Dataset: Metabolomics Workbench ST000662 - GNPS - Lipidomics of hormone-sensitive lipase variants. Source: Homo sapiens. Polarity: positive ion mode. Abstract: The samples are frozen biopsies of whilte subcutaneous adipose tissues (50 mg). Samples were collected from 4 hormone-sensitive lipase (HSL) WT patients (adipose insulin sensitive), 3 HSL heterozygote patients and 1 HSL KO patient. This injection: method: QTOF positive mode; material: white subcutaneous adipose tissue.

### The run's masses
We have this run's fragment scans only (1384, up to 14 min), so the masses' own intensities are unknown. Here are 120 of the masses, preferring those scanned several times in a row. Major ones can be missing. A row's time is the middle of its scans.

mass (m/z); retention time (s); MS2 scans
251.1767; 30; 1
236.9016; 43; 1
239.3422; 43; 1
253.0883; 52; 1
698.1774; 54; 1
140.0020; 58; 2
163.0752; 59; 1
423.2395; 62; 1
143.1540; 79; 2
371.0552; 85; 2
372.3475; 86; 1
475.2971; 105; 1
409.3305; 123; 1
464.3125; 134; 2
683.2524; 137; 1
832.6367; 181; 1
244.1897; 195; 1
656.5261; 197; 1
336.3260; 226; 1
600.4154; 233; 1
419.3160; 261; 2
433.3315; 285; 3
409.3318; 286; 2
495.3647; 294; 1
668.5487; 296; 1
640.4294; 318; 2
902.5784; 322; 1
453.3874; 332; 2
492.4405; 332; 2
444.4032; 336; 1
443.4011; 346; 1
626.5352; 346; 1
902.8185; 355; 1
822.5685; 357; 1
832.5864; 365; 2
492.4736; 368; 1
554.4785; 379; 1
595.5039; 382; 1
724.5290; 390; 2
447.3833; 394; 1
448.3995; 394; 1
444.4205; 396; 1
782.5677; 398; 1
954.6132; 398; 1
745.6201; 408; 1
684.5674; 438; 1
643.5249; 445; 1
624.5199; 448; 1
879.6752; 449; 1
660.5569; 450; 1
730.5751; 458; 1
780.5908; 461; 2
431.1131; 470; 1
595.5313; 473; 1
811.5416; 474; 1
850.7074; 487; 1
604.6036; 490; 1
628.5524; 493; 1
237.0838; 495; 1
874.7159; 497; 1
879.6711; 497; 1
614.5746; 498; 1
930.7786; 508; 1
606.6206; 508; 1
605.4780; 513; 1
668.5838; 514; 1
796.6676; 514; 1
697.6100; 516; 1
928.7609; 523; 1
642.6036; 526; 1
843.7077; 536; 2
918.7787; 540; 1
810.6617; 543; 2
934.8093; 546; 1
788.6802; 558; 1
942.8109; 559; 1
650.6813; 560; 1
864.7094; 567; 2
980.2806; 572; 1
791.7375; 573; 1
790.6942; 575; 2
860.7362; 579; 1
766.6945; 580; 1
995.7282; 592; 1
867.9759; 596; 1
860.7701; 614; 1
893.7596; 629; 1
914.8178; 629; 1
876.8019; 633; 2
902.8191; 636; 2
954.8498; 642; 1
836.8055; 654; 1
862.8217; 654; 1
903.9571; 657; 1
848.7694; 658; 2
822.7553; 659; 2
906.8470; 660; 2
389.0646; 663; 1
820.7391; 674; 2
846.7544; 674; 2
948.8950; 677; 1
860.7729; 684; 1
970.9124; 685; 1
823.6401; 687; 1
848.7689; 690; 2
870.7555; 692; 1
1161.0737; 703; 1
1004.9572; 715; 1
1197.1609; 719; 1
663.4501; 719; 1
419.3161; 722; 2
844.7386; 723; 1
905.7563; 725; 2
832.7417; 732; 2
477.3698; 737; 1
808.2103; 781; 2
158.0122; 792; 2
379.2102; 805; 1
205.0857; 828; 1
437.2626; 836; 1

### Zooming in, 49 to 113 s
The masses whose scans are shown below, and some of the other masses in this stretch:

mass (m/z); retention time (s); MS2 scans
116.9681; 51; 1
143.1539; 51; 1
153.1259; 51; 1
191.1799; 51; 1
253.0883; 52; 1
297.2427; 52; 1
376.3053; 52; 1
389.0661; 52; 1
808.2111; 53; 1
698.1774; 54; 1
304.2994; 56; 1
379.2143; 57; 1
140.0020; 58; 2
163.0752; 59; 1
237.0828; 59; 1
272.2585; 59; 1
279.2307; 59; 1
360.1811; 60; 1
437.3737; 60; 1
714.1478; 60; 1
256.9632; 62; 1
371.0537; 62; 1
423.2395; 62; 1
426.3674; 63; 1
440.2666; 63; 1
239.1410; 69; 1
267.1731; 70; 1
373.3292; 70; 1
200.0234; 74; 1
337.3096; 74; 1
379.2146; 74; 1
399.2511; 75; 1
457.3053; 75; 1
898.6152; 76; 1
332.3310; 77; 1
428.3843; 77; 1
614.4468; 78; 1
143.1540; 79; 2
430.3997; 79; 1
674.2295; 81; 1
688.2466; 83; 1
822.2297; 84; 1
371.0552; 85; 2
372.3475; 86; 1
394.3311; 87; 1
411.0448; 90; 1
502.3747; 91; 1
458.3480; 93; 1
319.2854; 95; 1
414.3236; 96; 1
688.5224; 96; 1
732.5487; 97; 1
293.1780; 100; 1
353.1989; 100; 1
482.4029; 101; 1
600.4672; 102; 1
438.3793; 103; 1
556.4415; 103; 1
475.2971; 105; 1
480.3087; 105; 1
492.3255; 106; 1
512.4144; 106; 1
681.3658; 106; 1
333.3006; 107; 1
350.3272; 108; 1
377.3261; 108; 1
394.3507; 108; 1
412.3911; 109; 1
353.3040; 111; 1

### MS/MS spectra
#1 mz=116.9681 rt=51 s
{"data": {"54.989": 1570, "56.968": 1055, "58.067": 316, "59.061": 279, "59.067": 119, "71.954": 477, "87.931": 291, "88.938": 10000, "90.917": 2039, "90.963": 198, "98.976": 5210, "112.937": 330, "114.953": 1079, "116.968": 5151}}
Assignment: Reads as inorganic or metal-containing ion. (p = 0.80)

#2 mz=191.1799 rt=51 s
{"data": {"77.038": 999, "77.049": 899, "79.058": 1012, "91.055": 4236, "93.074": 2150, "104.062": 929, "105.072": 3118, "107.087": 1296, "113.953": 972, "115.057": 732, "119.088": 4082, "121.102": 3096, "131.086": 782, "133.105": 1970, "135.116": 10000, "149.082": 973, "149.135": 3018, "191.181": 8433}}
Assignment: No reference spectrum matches. No formula scored well. Neutral losses: C4H8 to 135.116. Small ions: 121.102 C9H13+, 107.087 C8H11+, 91.055 C7H7+. Possible markers: 91.055 (benzyl or tropylium).

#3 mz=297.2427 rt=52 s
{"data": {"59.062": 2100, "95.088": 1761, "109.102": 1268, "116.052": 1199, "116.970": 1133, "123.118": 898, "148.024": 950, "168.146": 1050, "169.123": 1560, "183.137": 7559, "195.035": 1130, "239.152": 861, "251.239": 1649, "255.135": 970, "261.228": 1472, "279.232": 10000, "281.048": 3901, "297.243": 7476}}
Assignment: Composition C18H33O3+; not identified further. (p = 0.99).
Assigned peaks:
m/z 297.243 C18H33O3+ (precursor)
m/z 279.232 C18H31O2+ loss of H2O
m/z 251.239 C17H31O+ loss of CH2O2
m/z 183.137 C11H19O2+
m/z 169.123 C10H17O2+
m/z 123.118 C9H15+
m/z 109.102 C8H13+

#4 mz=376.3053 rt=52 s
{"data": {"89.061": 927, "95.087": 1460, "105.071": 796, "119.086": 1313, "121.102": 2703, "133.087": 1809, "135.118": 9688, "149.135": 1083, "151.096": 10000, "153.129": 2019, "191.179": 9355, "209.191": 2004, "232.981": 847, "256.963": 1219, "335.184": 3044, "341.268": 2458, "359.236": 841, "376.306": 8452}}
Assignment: Tentative composition C20H42NO5+. (p = 0.75).
Assigned peaks:
m/z 376.306 C20H42NO5+ (precursor)
m/z 341.268 C20H37O4+ loss of H2O + NH3
m/z 191.179 C14H23+
m/z 151.096 C6H15O4+
m/z 135.118 C10H15+
m/z 121.102 C9H13+
m/z 119.086 C9H11+
m/z 105.071 C8H9+
m/z 95.087 C7H11+

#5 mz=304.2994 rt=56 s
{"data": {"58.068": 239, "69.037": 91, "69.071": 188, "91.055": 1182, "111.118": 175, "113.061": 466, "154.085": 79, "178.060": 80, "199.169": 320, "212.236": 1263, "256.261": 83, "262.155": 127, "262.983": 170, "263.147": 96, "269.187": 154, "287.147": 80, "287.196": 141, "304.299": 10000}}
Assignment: Composition C21H38N+; not identified further. (p = 1.00).
Assigned peaks:
m/z 304.299 C21H38N+ (precursor)
m/z 212.236 C14H30N+ loss of C7H8
m/z 111.118 C8H15+
m/z 91.055 C7H7+

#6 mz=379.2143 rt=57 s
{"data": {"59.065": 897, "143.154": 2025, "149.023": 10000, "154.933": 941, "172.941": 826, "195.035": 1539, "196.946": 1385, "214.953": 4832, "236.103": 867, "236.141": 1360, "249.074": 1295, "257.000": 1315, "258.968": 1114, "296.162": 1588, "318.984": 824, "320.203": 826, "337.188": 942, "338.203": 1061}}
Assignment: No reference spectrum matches. No formula scored well. Small ions: 143.154 C8H19N2+.

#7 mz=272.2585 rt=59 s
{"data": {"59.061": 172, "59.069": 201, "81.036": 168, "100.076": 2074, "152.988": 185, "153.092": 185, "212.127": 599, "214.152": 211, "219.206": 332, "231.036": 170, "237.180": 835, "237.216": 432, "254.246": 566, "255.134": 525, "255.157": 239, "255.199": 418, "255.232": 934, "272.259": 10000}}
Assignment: Composition C16H34NO2+; not identified further.

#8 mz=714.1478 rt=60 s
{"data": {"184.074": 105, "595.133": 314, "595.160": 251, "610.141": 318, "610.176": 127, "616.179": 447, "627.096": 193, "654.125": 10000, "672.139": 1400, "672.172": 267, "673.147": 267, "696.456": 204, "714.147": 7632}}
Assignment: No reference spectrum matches. No formula scored well. Neutral losses: C2H2O to 672.139, C2H4O2 to 654.125.

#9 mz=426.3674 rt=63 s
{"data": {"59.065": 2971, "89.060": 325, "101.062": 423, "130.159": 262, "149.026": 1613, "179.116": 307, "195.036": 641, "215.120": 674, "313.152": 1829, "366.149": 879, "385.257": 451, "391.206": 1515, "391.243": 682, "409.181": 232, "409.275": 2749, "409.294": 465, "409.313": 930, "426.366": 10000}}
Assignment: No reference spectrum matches. No formula scored well. Small ions: 130.159 C8H20N+, 89.060 C4H9O2+.

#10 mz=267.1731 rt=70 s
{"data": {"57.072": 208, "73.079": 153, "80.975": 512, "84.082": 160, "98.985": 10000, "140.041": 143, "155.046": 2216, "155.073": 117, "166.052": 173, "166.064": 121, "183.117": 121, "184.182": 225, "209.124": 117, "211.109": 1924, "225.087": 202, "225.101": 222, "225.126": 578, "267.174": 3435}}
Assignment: [M+H]+ of C12H27O4P: Tributyl phosphate, CCCCOP(=O)(OCCCC)OCCCC. (p = 0.91). Likely class: Organic phosphoric acids and derivatives.
Assigned peaks:
m/z 267.174 C12H28O4P+ (precursor)
m/z 225.126 C9H22O4P+ loss of C3H6
m/z 211.109 C8H20O4P+ (*OP(=O)(OCCCC)OCCCC)
m/z 155.046 C4H12O4P+
m/z 98.985 H4O4P+
m/z 80.975 H2O3P+
Ranked candidates for C12H27O4P [M+H]+:
Tributyl phosphate, CCCCOP(=O)(OCCCC)OCCCC (0.91)
other (0.09)

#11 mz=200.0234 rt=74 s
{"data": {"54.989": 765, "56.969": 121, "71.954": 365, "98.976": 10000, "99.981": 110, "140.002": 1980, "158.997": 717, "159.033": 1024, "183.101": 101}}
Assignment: Reads as calcium adduct ion (CaC6H10NO4+). (p = 0.80)

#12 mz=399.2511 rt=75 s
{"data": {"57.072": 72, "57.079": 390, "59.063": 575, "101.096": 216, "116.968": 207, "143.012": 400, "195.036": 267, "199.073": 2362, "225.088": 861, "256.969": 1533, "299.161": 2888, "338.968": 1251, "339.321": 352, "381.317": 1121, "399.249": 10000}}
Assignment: [M+H]+ of C18H39O7P: Tri(butoxyethyl)phosphate, CCCCOCCOP(=O)(OCCOCCCC)OCCOCCCC. (p = 0.90).
Assigned peaks:
m/z 399.249 C18H40O7P+ (precursor)
m/z 299.161 C12H28O6P+ (*OP(=O)(OCCOCCCC)OCCOCCCC)
m/z 225.088 C8H18O5P+
m/z 199.073 C6H16O5P+
m/z 143.012 C2H8O5P+
m/z 101.096 C6H13O+ (*CCOCCCC)
Ranked candidates for C18H39O7P [M+H]+:
Tri(butoxyethyl)phosphate, CCCCOCCOP(=O)(OCCOCCCC)OCCOCCCC (0.90)
other (0.10)

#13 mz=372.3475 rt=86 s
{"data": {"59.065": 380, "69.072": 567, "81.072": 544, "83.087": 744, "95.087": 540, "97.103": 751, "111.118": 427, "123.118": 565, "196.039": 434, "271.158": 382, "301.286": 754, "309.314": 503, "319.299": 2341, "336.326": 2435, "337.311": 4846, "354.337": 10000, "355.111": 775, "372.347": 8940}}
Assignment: Likely formula C22H45NO3 ([M+H]+, ion C22H46NO3+). (p = 0.89).
Assigned peaks:
m/z 372.347 C22H46NO3+ (precursor)
m/z 354.337 C22H44NO2+ loss of H2O
m/z 337.311 C22H41O2+ loss of H2O + NH3
m/z 336.326 C22H42NO+ loss of 2 H2O
m/z 319.299 C22H39O+ loss of 2 H2O + NH3
m/z 309.314 C21H41O+ loss of CH5NO2
m/z 123.118 C9H15+
m/z 111.118 C8H15+
m/z 95.087 C7H11+

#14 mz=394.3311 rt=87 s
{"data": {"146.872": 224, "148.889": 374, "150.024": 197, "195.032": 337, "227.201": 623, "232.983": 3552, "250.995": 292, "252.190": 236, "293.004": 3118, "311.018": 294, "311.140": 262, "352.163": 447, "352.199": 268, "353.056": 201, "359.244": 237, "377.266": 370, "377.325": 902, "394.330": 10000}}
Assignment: Elutes with scan 13, and the two masses fit one molecule, C22H45NO3, as [M+H]+ there and [M+Na]+ here. That would make the ion C22H45NNaO3+.

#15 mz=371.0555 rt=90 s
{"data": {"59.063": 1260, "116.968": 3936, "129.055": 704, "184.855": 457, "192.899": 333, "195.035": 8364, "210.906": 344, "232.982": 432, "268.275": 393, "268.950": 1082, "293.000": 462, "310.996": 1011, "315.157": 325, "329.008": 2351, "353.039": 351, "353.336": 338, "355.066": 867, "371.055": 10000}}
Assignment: Reads as metal adduct ion. (p = 0.78)

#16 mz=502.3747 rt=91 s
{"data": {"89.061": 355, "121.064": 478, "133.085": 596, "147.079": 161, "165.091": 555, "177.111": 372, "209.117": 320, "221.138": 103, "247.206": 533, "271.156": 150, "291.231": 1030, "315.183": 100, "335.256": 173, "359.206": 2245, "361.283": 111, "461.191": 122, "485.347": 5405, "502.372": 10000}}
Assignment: Likely formula C27H48O7 ([M+NH4]+, ion C27H52NO7+). (p = 0.90).
Assigned peaks:
m/z 502.372 C27H52NO7+ (precursor)
m/z 485.347 C27H49O7+ loss of NH3
m/z 359.206 C18H31O7+
m/z 247.206 C17H27O+
m/z 209.117 C12H17O3+
m/z 165.091 C10H13O2+
m/z 121.064 C8H9O+
Ranked candidates for C27H48O7 [M+NH4]+:
CCCCCCC(C)(C)c1ccc(OCCOCCOCCOCCOCCOCCO)cc1 (0.13)
CCCCCCCCCc1ccc(OCCOCCOCCOCCOCCOCCO)cc1 (0.12)
other (0.75)

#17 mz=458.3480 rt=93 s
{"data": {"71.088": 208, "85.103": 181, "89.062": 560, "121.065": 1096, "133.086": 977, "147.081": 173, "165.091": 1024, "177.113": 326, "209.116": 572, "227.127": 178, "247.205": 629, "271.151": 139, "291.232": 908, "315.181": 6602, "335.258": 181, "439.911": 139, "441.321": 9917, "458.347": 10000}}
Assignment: Likely formula C25H44O6 ([M+NH4]+, ion C25H48NO6+). (p = 0.99). Likely class: Benzene and substituted derivatives.
Assigned peaks:
m/z 458.347 C25H48NO6+ (precursor)
m/z 441.321 C25H45O6+ loss of NH3
m/z 315.181 C16H27O6+
m/z 247.205 C17H27O+
m/z 209.116 C12H17O3+
m/z 165.091 C10H13O2+
m/z 121.065 C8H9O+
Ranked candidates for C25H44O6 [M+NH4]+:
CCCCCCC(C)(C)c1ccc(OCCOCCOCCOCCOCCO)cc1 (0.50)
CCCCCCCCCc1ccc(OCCOCCOCCOCCOCCO)cc1 (0.06)
CCC(C)CCC(CC)c1ccc(OCCOCCOCCOCCOCCO)cc1 (0.04)
CCCCCC(C)(CC)c1ccc(OCCOCCOCCOCCOCCO)cc1 (0.04)
other (0.36)

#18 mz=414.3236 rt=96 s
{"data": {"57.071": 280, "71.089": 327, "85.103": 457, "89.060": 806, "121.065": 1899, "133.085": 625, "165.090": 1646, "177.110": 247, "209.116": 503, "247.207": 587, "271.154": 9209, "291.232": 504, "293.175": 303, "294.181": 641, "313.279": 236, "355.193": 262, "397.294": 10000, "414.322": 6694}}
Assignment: Likely formula C23H40O5 ([M+NH4]+, ion C23H44NO5+). (p = 0.99).
Assigned peaks:
m/z 414.322 C23H44NO5+ (precursor)
m/z 397.294 C23H41O5+ loss of NH3
m/z 271.154 C14H23O5+
m/z 165.090 C10H13O2+
m/z 121.065 C8H9O+
Ranked candidates for C23H40O5 [M+NH4]+:
CCCCCCC(C)(C)c1ccc(OCCOCCOCCOCCO)cc1 (0.43)
nonoxynol 4, CCCCCCCCCc1ccc(OCCOCCOCCOCCO)cc1 (0.14)
CCCCCC(C)(CC)c1ccc(OCCOCCOCCOCCO)cc1 (0.03)
other (0.40)

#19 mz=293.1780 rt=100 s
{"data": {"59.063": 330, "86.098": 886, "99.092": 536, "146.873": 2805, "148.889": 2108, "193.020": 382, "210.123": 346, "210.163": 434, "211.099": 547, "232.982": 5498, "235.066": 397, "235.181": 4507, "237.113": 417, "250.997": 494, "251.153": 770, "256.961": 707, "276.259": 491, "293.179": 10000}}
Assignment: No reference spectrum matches. No formula scored well. Small ions: 99.092 C5H11N2+, 86.098 C5H12N+. Possible markers: 86.098 (leucine or isoleucine immonium).

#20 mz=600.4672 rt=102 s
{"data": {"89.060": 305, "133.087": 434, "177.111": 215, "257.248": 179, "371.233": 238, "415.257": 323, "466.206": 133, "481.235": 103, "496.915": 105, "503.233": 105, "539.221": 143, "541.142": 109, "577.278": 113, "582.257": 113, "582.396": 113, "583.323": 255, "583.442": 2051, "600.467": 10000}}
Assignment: Tentatively Polidocanol, CCCCCCCCCCCCOCCOCCOCCOCCOCCOCCOCCOCCOCCO or a related isomer (C30H62O10, [M+NH4]+). (p = 0.58).
Assigned peaks:
m/z 600.467 C30H66NO10+ (precursor)
m/z 583.442 C30H63O10+ loss of NH3
m/z 415.257 C18H39O10+
m/z 257.248 C16H33O2+
m/z 177.111 C8H17O4+
m/z 133.087 C6H13O3+
m/z 89.060 C4H9O2+

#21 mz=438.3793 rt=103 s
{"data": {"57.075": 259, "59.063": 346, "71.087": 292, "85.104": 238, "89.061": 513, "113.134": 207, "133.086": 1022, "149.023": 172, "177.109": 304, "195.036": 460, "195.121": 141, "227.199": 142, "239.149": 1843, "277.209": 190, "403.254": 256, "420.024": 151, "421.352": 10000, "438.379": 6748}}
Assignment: Likely formula C23H48O6 ([M+NH4]+, ion C23H52NO6+). (p = 0.96).
Assigned peaks:
m/z 438.379 C23H52NO6+ (precursor)
m/z 421.352 C23H49O6+ loss of NH3
m/z 239.149 C10H23O6+
Ranked candidates for C23H48O6 [M+NH4]+:
2-[2-[2-[2-(2-tridecoxyethoxy)ethoxy]ethoxy]ethoxy]ethanol, CCCCCCCCCCCCCOCCOCCOCCOCCOCCO (0.13)
CC(C)CCCCCCCCCCOCCOCCOCCOCCOCCO (0.09)
CCCCCCCCCCC(C)COCCOCCOCCOCCOCCO (in silico) (0.03)
other (0.75)

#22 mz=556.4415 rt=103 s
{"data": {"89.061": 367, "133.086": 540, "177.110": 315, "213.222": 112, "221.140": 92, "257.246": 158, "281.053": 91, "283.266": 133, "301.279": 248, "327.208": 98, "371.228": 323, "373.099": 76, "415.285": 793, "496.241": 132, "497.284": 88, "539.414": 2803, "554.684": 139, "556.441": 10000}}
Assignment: Tentatively Octaethylene glycol monododecyl ether, CCCCCCCCCCCCOCCOCCOCCOCCOCCOCCOCCOCCO or a related isomer (C28H58O9, [M+NH4]+). (p = 0.58).
Assigned peaks:
m/z 556.441 C28H62NO9+ (precursor)
m/z 539.414 C28H59O9+ loss of NH3
m/z 371.228 C16H35O9+
m/z 257.246 C16H33O2+
m/z 133.086 C6H13O3+
m/z 89.061 C4H9O2+

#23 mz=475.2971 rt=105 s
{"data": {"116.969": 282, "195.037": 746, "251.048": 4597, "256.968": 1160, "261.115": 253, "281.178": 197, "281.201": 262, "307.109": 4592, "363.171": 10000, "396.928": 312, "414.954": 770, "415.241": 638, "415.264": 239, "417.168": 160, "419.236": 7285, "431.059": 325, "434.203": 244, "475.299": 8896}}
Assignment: Tentatively bis(2,4-ditert-butylphenyl) hydrogen phosphate, CC(C)(C)c1ccc(OP(=O)(O)Oc2ccc(C(C)(C)C)cc2C(C)(C)C)c(C(C)(C)C)c1 (C28H43O4P, [M+H]+). (p = 0.58).
Assigned peaks:
m/z 475.299 C28H44O4P+ (precursor)
m/z 419.236 C24H36O4P+ loss of C4H8
m/z 415.241 C25H36O3P+ loss of C3H8O
m/z 363.171 C20H28O4P+
m/z 307.109 C16H20O4P+
Ranked candidates for C28H43O4P [M+H]+:
bis(2,4-ditert-butylphenyl) hydrogen phosphate, CC(C)(C)c1ccc(OP(=O)(O)Oc2ccc(C(C)(C)C)cc2C(C)(C)C)c(C(C)(C)C)c1 (0.58)
other (0.42)

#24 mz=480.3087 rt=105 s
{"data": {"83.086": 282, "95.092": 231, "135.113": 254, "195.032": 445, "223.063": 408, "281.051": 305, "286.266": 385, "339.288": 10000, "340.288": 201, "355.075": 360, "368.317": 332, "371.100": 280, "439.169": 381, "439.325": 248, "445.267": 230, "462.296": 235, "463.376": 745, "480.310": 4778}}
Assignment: Lipid: LPE 18:1 (C23H46NO7P, [M+H]+).
Assigned peaks:
m/z 480.310 C23H47NO7P+ (precursor)
m/z 339.288 C21H39O3+

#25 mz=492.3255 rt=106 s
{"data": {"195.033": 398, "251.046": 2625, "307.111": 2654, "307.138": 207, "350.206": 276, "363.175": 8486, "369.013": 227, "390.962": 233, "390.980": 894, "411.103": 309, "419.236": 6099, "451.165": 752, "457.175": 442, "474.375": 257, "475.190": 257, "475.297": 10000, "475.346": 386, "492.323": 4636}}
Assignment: Appears at about the same time as scan 23, and the two masses fit one molecule, C28H43O4P, as [M+H]+ there and [M+NH4]+ here. [M+NH4]+ of C28H43O4P, probably bis(2,4-ditert-butylphenyl) hydrogen phosphate, CC(C)(C)c1ccc(OP(=O)(O)Oc2ccc(C(C)(C)C)cc2C(C)(C)C)c(C(C)(C)C)c1. (p = 0.72).
Assigned peaks:
m/z 492.323 C28H47NO4P+ (precursor)
m/z 475.297 C28H44O4P+ loss of NH3
m/z 419.236 C24H36O4P+ loss of C4H11N
m/z 363.175 C20H28O4P+
m/z 307.111 C16H20O4P+
m/z 251.046 C12H12O4P+
Ranked candidates for C28H43O4P [M+NH4]+:
bis(2,4-ditert-butylphenyl) hydrogen phosphate, CC(C)(C)c1ccc(OP(=O)(O)Oc2ccc(C(C)(C)C)cc2C(C)(C)C)c(C(C)(C)C)c1 (0.72)
other (0.28)

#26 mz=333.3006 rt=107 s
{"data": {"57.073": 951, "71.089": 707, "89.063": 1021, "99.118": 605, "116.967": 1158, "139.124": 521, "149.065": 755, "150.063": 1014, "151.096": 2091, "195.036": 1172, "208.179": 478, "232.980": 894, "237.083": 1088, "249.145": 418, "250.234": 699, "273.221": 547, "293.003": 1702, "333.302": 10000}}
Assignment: Composition C19H41O4+; not identified further. A better scan would help confirm this.

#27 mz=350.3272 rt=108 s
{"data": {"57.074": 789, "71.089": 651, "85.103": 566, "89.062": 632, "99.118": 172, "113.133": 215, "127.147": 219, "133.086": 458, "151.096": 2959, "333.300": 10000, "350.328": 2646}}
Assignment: Tentatively 2-[2-(2-tridecoxyethoxy)ethoxy]ethanol, CCCCCCCCCCCCCOCCOCCOCCO or a related isomer (C19H40O4, [M+NH4]+). (p = 0.51).
Assigned peaks:
m/z 350.328 C19H44NO4+ (precursor)
m/z 333.300 C19H41O4+ loss of NH3
m/z 151.096 C6H15O4+
Ranked candidates for C19H40O4 [M+NH4]+:
2-[2-(2-tridecoxyethoxy)ethoxy]ethanol, CCCCCCCCCCCCCOCCOCCOCCO (0.35)
2-[2-[2-(11-methyldodecoxy)ethoxy]ethoxy]ethanol, CC(C)CCCCCCCCCCOCCOCCOCCO (0.05)
other (0.60)

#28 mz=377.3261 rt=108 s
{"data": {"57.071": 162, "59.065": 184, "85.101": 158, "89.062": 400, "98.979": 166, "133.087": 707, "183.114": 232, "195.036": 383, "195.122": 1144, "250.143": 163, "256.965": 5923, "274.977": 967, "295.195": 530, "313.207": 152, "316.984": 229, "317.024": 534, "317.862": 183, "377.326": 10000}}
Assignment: Tentative composition C21H45O5+.

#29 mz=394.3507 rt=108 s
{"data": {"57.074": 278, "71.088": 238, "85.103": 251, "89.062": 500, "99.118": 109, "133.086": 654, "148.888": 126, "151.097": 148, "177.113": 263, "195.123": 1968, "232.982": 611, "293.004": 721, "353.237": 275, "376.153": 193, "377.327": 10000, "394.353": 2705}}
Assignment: Likely formula C21H44O5 ([M+NH4]+, ion C21H48NO5+). (p = 0.91).
Assigned peaks:
m/z 394.353 C21H48NO5+ (precursor)
m/z 377.327 C21H45O5+ loss of NH3
m/z 195.123 C8H19O5+
Ranked candidates for C21H44O5 [M+NH4]+:
2-[2-[2-(2-tridecoxyethoxy)ethoxy]ethoxy]ethanol, CCCCCCCCCCCCCOCCOCCOCCOCCO (0.25)
2-[2-[2-[2-(11-methyldodecoxy)ethoxy]ethoxy]ethoxy]ethanol, CC(C)CCCCCCCCCCOCCOCCOCCOCCO (0.03)
other (0.72)

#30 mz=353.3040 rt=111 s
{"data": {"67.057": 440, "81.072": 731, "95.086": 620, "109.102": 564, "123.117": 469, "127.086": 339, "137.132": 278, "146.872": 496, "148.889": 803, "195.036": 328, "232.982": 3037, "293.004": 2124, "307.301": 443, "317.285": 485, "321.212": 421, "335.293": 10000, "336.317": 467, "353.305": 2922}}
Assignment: Likely formula C22H40O3 ([M+H]+, ion C22H41O3+). (p = 0.79).
Assigned peaks:
m/z 353.305 C22H41O3+ (precursor)
m/z 335.293 C22H39O2+ loss of H2O
m/z 317.285 C22H37O+ loss of 2 H2O
m/z 307.301 C21H39O+ loss of CH2O2
m/z 123.117 C9H15+
m/z 109.102 C8H13+
m/z 95.086 C7H11+

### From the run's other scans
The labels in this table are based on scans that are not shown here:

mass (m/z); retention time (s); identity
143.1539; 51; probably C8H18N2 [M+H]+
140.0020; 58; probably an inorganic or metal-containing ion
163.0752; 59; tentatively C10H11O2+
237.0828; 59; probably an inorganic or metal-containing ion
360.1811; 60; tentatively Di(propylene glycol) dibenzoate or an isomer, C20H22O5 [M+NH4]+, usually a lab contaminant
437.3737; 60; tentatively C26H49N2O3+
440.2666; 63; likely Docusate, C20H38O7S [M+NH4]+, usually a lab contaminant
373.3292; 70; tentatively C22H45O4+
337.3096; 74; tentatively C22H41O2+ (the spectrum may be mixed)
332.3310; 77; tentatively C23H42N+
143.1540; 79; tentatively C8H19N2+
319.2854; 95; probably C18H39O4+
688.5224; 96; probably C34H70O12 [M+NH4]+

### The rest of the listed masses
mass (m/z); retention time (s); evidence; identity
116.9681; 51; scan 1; probably an inorganic or metal-containing ion
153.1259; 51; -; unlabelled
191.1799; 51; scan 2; unlabelled
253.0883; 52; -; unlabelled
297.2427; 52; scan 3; C18H33O3+
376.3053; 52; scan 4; tentatively C20H42NO5+
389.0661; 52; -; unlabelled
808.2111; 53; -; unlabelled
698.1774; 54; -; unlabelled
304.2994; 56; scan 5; C21H38N+
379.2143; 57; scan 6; unlabelled
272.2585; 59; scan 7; probably C16H34NO2+
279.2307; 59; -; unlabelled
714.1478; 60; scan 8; unlabelled
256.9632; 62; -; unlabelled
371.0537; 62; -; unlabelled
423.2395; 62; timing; probably [M+H]+ of the molecule that gives 440.2666 (likely Docusate), usually a lab contaminant
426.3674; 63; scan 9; unlabelled
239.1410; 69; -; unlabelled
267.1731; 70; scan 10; Tributyl phosphate, C12H27O4P [M+H]+, usually a lab contaminant
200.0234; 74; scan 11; probably a calcium adduct ion
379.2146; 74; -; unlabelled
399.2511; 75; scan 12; Tri(butoxyethyl)phosphate, C18H39O7P [M+H]+, usually a lab contaminant
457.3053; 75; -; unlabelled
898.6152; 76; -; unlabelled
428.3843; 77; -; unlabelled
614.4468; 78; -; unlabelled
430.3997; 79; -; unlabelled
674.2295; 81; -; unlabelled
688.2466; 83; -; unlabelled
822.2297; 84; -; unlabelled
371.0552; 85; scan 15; probably a metal adduct ion
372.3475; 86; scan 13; probably C22H45NO3 [M+H]+
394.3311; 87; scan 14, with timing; probably [M+Na]+ of the molecule that gives 372.3475 (C22H45NO3)
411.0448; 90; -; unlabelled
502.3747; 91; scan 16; probably C27H48O7 [M+NH4]+
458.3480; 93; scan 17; probably C25H44O6 [M+NH4]+
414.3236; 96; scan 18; probably C23H40O5 [M+NH4]+
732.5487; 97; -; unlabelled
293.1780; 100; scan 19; unlabelled
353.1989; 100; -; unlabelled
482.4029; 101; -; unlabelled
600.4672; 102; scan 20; tentatively Polidocanol or an isomer, C30H62O10 [M+NH4]+, usually a lab contaminant
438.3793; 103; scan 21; probably C23H48O6 [M+NH4]+
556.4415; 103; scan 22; tentatively Octaethylene glycol monododecyl ether or an isomer, C28H58O9 [M+NH4]+, usually a lab contaminant
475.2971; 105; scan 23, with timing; probably [M+H]+ of the molecule that gives 492.3255 (C28H43O4P), usually a lab contaminant
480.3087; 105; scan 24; LPE 18:1, C23H46NO7P [M+H]+
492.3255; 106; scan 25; likely bis(2,4-ditert-butylphenyl) hydrogen phosphate, C28H43O4P [M+NH4]+, usually a lab contaminant
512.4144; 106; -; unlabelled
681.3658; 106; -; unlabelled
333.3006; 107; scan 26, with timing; probably [M+H]+ of the molecule that gives 350.3272 (tentatively 2-[2-(2-tridecoxyethoxy)ethoxy]ethanol or an isomer), usually a lab contaminant
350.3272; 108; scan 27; tentatively 2-[2-(2-tridecoxyethoxy)ethoxy]ethanol or an isomer, C19H40O4 [M+NH4]+, usually a lab contaminant
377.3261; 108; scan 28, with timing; probably [M+H]+ of the molecule that gives 394.3507 (C21H44O5)
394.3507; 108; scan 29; probably C21H44O5 [M+NH4]+
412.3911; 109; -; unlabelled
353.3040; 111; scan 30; probably C22H40O3 [M+H]+

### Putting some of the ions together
- At 63 s, 2 masses probably come from one molecule, likely Docusate (C20H38O7S), usually a lab contaminant: 440.2666 [M+NH4]+ and 423.2395 [M+H]+.
- At 86 s, 2 masses probably come from one molecule, C22H45NO3: 372.3475 [M+H]+ and 394.3311 [M+Na]+.
- At 106 s, 2 masses probably come from one molecule, likely bis(2,4-ditert-butylphenyl) hydrogen phosphate (C28H43O4P), usually a lab contaminant: 492.3255 [M+NH4]+ and 475.2971 [M+H]+.
- At 108 s, 2 masses probably come from one molecule, tentatively 2-[2-(2-tridecoxyethoxy)ethoxy]ethanol or an isomer (C19H40O4), usually a lab contaminant: 350.3272 [M+NH4]+ and 333.3006 [M+H]+.
- At 108 s, 2 masses probably come from one molecule, C21H44O5: 394.3507 [M+NH4]+ and 377.3261 [M+H]+.